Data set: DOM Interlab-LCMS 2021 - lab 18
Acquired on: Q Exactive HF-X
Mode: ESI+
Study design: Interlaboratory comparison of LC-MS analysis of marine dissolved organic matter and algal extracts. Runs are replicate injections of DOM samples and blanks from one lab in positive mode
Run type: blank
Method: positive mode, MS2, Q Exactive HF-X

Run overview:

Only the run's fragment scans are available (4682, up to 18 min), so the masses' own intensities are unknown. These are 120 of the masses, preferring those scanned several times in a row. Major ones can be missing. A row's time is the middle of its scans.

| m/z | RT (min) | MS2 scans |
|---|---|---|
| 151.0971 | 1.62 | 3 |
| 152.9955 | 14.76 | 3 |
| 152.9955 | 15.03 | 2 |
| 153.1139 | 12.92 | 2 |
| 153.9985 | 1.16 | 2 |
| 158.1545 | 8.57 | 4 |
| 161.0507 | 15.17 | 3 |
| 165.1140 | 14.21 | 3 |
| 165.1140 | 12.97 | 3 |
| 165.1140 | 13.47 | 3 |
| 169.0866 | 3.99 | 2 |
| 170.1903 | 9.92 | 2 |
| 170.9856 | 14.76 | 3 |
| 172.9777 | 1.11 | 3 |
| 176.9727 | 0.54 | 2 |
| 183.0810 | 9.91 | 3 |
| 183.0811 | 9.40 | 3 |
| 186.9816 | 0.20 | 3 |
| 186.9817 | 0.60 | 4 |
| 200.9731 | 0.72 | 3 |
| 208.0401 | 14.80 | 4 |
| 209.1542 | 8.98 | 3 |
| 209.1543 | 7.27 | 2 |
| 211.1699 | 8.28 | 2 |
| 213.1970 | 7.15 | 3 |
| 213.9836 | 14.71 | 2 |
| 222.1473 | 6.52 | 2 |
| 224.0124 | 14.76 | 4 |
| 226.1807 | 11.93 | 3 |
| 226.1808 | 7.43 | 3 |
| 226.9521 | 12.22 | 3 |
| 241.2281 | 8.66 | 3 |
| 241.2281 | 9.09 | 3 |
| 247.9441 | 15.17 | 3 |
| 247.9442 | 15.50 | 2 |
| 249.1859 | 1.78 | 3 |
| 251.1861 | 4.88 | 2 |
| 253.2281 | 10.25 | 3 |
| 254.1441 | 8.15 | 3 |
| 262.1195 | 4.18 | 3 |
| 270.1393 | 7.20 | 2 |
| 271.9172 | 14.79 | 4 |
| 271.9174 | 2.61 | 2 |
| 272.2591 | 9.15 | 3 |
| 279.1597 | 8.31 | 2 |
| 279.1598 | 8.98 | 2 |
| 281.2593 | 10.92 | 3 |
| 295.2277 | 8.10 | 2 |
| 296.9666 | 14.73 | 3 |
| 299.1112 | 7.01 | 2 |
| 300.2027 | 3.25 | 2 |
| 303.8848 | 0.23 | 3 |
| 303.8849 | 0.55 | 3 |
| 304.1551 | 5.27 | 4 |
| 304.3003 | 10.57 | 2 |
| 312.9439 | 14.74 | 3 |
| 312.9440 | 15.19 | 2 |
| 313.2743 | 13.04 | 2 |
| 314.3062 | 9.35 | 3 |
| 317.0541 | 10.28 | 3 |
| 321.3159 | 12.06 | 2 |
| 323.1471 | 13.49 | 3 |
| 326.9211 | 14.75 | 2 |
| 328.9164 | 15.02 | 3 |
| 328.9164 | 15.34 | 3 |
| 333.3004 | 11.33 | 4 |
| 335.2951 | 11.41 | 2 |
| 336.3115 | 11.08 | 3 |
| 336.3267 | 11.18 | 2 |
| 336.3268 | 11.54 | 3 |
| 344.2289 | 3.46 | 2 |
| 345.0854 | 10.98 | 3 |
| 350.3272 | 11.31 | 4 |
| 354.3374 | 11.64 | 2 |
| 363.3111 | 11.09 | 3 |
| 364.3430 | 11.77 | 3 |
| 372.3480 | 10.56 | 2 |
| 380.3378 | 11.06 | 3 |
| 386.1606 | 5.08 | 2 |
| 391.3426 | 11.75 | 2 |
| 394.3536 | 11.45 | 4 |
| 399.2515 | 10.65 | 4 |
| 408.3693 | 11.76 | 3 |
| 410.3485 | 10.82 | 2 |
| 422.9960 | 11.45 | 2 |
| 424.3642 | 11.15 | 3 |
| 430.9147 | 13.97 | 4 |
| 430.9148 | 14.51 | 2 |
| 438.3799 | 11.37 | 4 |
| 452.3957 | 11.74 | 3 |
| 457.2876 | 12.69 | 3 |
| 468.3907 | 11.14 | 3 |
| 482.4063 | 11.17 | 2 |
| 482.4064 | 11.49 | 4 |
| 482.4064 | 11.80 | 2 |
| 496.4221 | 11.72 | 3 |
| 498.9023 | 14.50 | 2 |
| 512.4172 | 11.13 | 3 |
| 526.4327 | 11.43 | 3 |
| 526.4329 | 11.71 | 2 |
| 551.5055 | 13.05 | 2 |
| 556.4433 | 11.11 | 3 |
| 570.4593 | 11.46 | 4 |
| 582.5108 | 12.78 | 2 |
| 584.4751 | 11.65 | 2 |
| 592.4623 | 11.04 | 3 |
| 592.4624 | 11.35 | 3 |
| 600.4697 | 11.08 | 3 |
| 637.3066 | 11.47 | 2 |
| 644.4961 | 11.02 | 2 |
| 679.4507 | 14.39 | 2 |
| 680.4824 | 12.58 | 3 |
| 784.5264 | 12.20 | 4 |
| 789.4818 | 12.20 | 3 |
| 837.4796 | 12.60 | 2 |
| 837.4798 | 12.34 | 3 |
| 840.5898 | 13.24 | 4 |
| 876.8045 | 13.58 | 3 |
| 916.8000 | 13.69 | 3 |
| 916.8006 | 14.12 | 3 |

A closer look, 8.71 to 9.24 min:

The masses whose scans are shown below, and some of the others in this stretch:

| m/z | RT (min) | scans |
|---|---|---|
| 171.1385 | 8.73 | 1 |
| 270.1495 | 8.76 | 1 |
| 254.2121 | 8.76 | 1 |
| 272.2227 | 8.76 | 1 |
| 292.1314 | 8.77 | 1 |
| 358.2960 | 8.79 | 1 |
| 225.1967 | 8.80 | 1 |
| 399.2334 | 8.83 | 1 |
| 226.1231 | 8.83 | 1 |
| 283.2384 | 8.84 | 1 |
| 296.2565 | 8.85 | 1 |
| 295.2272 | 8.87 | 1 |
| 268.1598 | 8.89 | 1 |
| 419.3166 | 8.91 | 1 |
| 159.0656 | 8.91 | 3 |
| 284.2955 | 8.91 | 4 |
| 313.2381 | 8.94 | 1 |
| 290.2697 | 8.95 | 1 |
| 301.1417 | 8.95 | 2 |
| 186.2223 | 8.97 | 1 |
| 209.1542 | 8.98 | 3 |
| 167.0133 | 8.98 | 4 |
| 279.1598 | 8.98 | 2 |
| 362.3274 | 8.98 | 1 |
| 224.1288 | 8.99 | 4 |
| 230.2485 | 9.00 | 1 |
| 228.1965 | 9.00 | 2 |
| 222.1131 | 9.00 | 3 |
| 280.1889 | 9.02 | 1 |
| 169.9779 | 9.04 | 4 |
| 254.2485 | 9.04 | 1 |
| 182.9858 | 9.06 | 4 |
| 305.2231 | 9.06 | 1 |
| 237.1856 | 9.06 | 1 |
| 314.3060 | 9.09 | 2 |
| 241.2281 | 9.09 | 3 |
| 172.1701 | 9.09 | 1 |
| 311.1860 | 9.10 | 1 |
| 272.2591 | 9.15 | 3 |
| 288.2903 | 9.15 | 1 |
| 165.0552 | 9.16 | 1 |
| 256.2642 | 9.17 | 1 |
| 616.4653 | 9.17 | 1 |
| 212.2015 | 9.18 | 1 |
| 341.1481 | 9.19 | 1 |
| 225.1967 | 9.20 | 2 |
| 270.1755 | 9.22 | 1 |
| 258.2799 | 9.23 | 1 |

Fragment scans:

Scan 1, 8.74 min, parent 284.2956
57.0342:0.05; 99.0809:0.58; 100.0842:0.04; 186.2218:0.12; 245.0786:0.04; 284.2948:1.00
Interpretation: Likely formula C18H37NO ([M+H]+, ion C18H38NO+).
Fragment ions: 57.0342 C3H5O+ | 99.0809 C6H11O+ | 186.2218 C12H28N+ (loss of C6H10O) | 284.2948 C18H38NO+ precursor

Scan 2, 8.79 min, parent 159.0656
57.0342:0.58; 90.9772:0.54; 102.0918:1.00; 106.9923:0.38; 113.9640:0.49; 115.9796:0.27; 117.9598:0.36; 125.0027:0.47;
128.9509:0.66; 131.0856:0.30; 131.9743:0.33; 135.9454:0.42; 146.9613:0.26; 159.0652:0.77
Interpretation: Best ion formula, uncertain: C7H11O4+. Possibly formed in the source.

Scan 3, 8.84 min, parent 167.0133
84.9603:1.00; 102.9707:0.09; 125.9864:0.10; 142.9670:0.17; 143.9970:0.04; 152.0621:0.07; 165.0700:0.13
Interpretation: Reads as inorganic or metal-containing ion.

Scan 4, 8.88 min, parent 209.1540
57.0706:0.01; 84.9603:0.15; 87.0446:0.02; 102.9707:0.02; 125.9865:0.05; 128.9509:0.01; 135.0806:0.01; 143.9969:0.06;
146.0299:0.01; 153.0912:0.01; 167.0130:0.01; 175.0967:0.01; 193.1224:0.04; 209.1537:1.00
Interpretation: Likely formula C13H20O2 ([M+H]+, ion C13H21O2+).

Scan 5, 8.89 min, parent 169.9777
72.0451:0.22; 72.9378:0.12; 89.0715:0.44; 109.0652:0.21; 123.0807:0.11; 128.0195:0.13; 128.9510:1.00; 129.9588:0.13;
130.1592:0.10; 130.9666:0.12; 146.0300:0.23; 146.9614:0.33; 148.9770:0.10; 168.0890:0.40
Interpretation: Reads as iron adduct ion (FeC4H6N2O2+).

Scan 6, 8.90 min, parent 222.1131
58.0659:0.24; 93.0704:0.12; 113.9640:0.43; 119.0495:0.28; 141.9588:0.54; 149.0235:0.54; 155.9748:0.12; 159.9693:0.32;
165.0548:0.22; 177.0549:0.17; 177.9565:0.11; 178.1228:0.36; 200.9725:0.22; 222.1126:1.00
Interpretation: Ion formula C12H16NO3+; adduct and structure open.
Fragment ions: 58.0659 C3H8N+ | 93.0704 C7H9+ | 119.0495 C8H7O+ | 149.0235 C8H5O3+ (loss of C4H11N) | 165.0548 C9H9O3+ (loss of C3H7N) | 177.0549 C10H9O3+ (loss of C2H7N) | 178.1228 C11H16NO+ (loss of CO2) | 222.1126 C12H16NO3+ precursor
Structure candidates for C12H16NO3 [M]+, most likely first: C[N+](C)(C)CC(=O)c1ccc(C(=O)O)cc1 (in silico): 0.10 | [2-(1,3-benzodioxol-5-yl)-2-oxoethyl]-trimethylazanium, C[N+](C)(C)CC(=O)c1ccc2c(c1)OCO2: 0.03 | something else: 0.87

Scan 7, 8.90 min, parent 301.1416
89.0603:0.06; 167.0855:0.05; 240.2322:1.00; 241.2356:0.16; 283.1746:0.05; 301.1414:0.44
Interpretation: Best ion formula, uncertain: C16H22NaO4+. The call may need more than this one scan. Much of the strong signal is not assigned to this ion.

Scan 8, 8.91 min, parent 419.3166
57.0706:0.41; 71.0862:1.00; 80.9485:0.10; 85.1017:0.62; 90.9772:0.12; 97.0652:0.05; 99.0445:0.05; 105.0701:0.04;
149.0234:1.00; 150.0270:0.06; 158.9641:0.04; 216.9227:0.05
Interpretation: Ion formula C26H43O4+; adduct and structure open. Class: Benzene and substituted derivatives.
Fragment ions: 57.0706 C4H9+ | 71.0862 C5H11+ | 85.1017 C6H13+ | 97.0652 C6H9O+ | 99.0445 C5H7O2+ | 105.0701 C8H9+ | 149.0234 C8H5O3+

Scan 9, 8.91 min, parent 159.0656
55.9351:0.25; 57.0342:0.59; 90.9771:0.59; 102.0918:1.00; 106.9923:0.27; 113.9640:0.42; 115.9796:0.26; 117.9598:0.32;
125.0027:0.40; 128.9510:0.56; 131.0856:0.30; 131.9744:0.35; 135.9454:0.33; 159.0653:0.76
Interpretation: Best ion formula, uncertain: C7H11O4+. Possibly formed in the source.

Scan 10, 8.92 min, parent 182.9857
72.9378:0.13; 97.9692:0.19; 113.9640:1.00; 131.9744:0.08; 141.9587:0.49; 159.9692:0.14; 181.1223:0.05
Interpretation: Reads as inorganic or metal-containing ion.

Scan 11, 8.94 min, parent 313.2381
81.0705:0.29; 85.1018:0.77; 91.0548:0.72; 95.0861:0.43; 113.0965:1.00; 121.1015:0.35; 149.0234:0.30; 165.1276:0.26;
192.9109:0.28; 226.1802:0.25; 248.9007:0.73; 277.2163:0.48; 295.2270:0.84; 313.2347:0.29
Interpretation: Ion formula C18H33O4+; adduct and structure open.
Fragment ions: 81.0705 C6H9+ | 85.1018 C6H13+ | 91.0548 C7H7+ | 95.0861 C7H11+ | 113.0965 C7H13O+ | 121.1015 C9H13+ | 165.1276 C11H17O+ | 277.2163 C18H29O2+ (loss of 2 H2O) | 295.2270 C18H31O3+ (loss of H2O)
Structure candidates for C18H32O4 [M+H]+, most likely first: 10,12-dioxooctadecanoic acid, CCCCCCC(=O)CC(=O)CCCCCCCCC(=O)O: 0.09 | something else: 0.91

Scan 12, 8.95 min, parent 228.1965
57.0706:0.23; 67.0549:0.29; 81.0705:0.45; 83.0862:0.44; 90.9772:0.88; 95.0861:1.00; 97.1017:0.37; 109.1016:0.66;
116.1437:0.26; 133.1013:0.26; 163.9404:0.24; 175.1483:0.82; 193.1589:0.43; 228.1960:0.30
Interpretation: Ion formula C13H26NO2+; adduct and structure open.
Fragment ions: 57.0706 C4H9+ | 67.0549 C5H7+ | 81.0705 C6H9+ | 83.0862 C6H11+ | 95.0861 C7H11+ | 97.1017 C7H13+ | 109.1016 C8H13+ | 116.1437 C7H18N+ | 133.1013 C10H13+ | 175.1483 C13H19+ (loss of 2 H2O + NH3) | 193.1589 C13H21O+ (loss of H2O + NH3) | 228.1960 C13H26NO2+ precursor

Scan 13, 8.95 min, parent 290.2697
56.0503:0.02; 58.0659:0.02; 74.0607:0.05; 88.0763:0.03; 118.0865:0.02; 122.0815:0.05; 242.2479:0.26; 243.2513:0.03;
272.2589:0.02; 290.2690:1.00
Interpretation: Likely formula C16H35NO3 ([M+H]+, ion C16H36NO3+). Class: Organonitrogen compounds.
Fragment ions: 56.0503 C3H6N+ | 58.0659 C3H8N+ | 74.0607 C3H8NO+ | 88.0763 C4H10NO+ | 118.0865 C5H12NO2+ | 122.0815 C4H12NO3+ | 242.2479 C15H32NO+ (loss of CH4O2) | 272.2589 C16H34NO2+ (loss of H2O) | 290.2690 C16H36NO3+ precursor
Structure candidates for C16H35NO3 [M+H]+, most likely first: N,N-bis(2-hydroxyethyl)dodecan-1-amine oxide, CCCCCCCCCCCC[N+]([O-])(CCO)CCO: 0.49 | something else: 0.51

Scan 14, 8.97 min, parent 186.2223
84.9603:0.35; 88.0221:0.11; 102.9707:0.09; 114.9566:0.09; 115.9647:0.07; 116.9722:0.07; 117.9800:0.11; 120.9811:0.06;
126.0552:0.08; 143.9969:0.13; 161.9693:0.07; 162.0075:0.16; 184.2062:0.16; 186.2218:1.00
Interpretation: Best ion formula, uncertain: C12H28N+. The call may need more than this one scan.

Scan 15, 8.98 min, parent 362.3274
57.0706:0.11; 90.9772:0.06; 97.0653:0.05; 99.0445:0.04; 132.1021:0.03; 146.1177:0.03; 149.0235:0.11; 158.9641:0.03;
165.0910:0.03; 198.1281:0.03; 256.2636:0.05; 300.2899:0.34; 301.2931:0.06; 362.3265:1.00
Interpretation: Best ion formula, uncertain: C20H44NO4+.
Fragment ions: 57.0706 C4H9+ | 97.0653 C6H9O+ | 99.0445 C5H7O2+ | 132.1021 C6H14NO2+ | 146.1177 C7H16NO2+ | 256.2636 C16H34NO+ | 300.2899 C18H38NO2+ (loss of C2H6O2) | 362.3265 C20H44NO4+ precursor

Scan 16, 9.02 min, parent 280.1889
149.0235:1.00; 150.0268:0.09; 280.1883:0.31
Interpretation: Ion formula C14H27NNaO3+; adduct and structure open. Another ion of the same compound would help confirm this.

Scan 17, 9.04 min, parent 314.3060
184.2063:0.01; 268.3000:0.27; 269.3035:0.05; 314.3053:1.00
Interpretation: Likely formula C19H39NO2 ([M+H]+, ion C19H40NO2+). Class: Carboxylic acids and derivatives.
Fragment ions: 184.2063 C12H26N+ | 268.3000 C18H38N+ (loss of CH2O2) | 314.3053 C19H40NO2+ precursor

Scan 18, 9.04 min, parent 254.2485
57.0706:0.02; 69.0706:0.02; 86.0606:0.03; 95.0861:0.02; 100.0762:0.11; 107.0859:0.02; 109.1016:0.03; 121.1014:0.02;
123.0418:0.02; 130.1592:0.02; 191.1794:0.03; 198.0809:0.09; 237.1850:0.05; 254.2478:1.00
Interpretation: Best ion formula, uncertain: C16H32NO+.
Fragment ions: 57.0706 C4H9+ | 69.0706 C5H9+ | 86.0606 C4H8NO+ | 95.0861 C7H11+ | 100.0762 C5H10NO+ | 107.0859 C8H11+ | 109.1016 C8H13+ | 121.1014 C9H13+ | 130.1592 C8H20N+ | 191.1794 C14H23+ | 254.2478 C16H32NO+ precursor

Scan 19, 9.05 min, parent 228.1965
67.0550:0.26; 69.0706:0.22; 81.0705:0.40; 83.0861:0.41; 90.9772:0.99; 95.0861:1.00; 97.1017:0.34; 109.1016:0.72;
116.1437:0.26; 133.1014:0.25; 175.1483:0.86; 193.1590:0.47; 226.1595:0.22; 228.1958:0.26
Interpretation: Ion formula C13H26NO2+; adduct and structure open.
Fragment ions: 67.0550 C5H7+ | 69.0706 C5H9+ | 81.0705 C6H9+ | 83.0861 C6H11+ | 95.0861 C7H11+ | 97.1017 C7H13+ | 109.1016 C8H13+ | 116.1437 C7H18N+ | 133.1014 C10H13+ | 175.1483 C13H19+ (loss of 2 H2O + NH3) | 193.1590 C13H21O+ (loss of H2O + NH3) | 228.1958 C13H26NO2+ precursor

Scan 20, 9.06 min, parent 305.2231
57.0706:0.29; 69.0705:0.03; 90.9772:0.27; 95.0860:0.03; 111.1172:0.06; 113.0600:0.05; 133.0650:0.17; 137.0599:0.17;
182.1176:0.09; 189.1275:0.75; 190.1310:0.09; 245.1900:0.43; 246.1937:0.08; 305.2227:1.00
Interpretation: Likely formula C18H28N2O2 ([M+H]+, ion C18H29N2O2+).
Fragment ions: 57.0706 C4H9+ | 69.0705 C5H9+ | 95.0860 C7H11+ | 111.1172 C8H15+ | 113.0600 C6H9O2+ | 133.0650 C9H9O+ | 137.0599 C8H9O2+ | 182.1176 C10H16NO2+ | 189.1275 C13H17O+ | 245.1900 C17H25O+ (loss of CH4N2O) | 305.2227 C18H29N2O2+ precursor

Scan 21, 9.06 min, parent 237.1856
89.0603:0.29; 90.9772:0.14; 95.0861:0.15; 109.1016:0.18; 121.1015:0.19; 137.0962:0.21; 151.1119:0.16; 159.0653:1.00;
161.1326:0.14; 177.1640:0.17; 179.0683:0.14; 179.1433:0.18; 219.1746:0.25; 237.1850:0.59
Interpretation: Likely formula C15H24O2 ([M+H]+, ion C15H25O2+).
Fragment ions: 95.0861 C7H11+ | 109.1016 C8H13+ | 121.1015 C9H13+ | 137.0962 C9H13O+ | 151.1119 C10H15O+ (loss of C5H10O) | 161.1326 C12H17+ (loss of C3H8O2) | 177.1640 C13H21+ (loss of C2H4O2) | 179.1433 C12H19O+ (loss of C3H6O) | 219.1746 C15H23O+ (loss of H2O) | 237.1850 C15H25O2+ precursor
Structure candidates for C15H24O2 [M+H]+, most likely first: Isoacoron, CC1CCC2(CC1=O)C(C)CC(=O)C2C(C)C: 0.31 | something else: 0.69

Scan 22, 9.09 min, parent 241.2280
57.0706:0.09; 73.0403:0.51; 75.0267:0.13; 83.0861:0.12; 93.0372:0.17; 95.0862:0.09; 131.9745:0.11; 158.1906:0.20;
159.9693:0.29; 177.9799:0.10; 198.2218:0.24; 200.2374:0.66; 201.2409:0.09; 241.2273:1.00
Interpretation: Best ion formula, uncertain: C14H29N2O+. The call may need more than this one scan.

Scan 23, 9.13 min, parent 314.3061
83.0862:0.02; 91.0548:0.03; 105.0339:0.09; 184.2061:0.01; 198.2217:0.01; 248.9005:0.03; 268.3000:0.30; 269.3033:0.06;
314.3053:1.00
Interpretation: Likely formula C19H39NO2 ([M+H]+, ion C19H40NO2+). Class: Carboxylic acids and derivatives.
Fragment ions: 83.0862 C6H11+ | 91.0548 C7H7+ | 184.2061 C12H26N+ | 198.2217 C13H28N+ | 268.3000 C18H38N+ (loss of CH2O2) | 314.3053 C19H40NO2+ precursor

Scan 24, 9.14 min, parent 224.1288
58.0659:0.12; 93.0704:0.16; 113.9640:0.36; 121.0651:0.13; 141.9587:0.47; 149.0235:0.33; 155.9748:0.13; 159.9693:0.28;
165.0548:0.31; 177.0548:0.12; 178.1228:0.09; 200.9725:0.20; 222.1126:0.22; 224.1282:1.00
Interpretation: Best ion formula, uncertain: C12H18NO3+. The call may need more than this one scan.

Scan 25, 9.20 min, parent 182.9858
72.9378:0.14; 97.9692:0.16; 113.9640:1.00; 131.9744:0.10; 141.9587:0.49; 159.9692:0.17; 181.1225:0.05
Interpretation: Reads as inorganic or metal-containing ion.

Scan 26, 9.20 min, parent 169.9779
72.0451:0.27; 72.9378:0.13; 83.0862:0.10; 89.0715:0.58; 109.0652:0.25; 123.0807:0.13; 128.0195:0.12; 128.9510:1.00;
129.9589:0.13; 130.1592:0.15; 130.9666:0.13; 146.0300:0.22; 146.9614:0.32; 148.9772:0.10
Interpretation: Reads as iron adduct ion (FeC4H6N2O2+).

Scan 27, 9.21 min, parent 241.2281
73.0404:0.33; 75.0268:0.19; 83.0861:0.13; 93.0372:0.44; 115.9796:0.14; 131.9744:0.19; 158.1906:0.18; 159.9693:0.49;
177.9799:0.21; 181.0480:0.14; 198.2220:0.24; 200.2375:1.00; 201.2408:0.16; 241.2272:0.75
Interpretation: Best ion formula, uncertain: C14H29N2O+. The call may need more than this one scan.

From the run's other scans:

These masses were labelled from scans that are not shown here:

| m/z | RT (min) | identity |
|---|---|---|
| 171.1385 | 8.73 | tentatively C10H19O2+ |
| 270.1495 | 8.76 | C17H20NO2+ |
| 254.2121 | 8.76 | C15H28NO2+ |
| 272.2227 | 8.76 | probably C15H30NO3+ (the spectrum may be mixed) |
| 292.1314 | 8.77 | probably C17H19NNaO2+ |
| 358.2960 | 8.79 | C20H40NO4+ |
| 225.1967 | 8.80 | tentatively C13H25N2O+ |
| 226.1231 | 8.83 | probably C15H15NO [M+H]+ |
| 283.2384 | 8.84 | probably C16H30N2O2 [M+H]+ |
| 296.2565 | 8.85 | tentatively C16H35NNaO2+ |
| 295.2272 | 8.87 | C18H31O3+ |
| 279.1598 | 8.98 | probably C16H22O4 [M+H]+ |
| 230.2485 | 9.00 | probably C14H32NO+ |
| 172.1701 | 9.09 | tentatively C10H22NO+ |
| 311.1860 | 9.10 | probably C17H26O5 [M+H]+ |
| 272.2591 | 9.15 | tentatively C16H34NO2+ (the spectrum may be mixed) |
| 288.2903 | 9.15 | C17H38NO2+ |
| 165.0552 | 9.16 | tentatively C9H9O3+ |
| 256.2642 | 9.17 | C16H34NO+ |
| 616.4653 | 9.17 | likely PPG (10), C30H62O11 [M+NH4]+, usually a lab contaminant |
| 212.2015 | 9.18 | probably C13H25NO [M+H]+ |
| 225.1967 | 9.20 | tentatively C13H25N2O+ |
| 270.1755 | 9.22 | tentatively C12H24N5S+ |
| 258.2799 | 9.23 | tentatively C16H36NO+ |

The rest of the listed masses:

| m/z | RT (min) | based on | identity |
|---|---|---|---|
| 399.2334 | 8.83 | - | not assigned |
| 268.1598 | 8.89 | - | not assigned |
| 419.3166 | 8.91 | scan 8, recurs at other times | C26H43O4+ (perhaps background, or a peak's tail) |
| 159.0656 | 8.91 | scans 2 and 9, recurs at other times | tentatively C7H11O4+ (perhaps background, or a peak's tail) |
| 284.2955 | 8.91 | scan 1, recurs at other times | probably C18H37NO [M+H]+ (perhaps background, or a peak's tail) |
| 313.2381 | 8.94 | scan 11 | C18H33O4+ |
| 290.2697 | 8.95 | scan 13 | probably C16H35NO3 [M+H]+ |
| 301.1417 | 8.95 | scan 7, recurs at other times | tentatively C16H22NaO4+ (the spectrum may be mixed) (perhaps background, or a peak's tail) |
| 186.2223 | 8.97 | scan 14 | tentatively C12H28N+ |
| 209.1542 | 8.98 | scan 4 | probably C13H20O2 [M+H]+ |
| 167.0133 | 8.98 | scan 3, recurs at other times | probably an inorganic or metal-containing ion (perhaps background, or a peak's tail) |
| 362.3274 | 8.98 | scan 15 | tentatively C20H44NO4+ |
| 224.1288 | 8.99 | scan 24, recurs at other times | tentatively C12H18NO3+ (perhaps background, or a peak's tail) |
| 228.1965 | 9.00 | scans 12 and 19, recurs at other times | C13H26NO2+ (perhaps background, or a peak's tail) |
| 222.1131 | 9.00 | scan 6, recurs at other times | C12H16NO3+ (perhaps background, or a peak's tail) |
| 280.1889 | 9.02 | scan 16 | probably C14H27NNaO3+ |
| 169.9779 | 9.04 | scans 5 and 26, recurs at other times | probably an iron adduct ion (perhaps background, or a peak's tail) |
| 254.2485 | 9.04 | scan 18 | tentatively C16H32NO+ |
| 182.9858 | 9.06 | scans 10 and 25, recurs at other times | probably an inorganic or metal-containing ion (perhaps background, or a peak's tail) |
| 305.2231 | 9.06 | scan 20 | probably C18H28N2O2 [M+H]+ |
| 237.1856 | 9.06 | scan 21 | probably C15H24O2 [M+H]+ |
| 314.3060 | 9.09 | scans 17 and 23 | probably C19H39NO2 [M+H]+ |
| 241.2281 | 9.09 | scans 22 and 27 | tentatively C14H29N2O+ |
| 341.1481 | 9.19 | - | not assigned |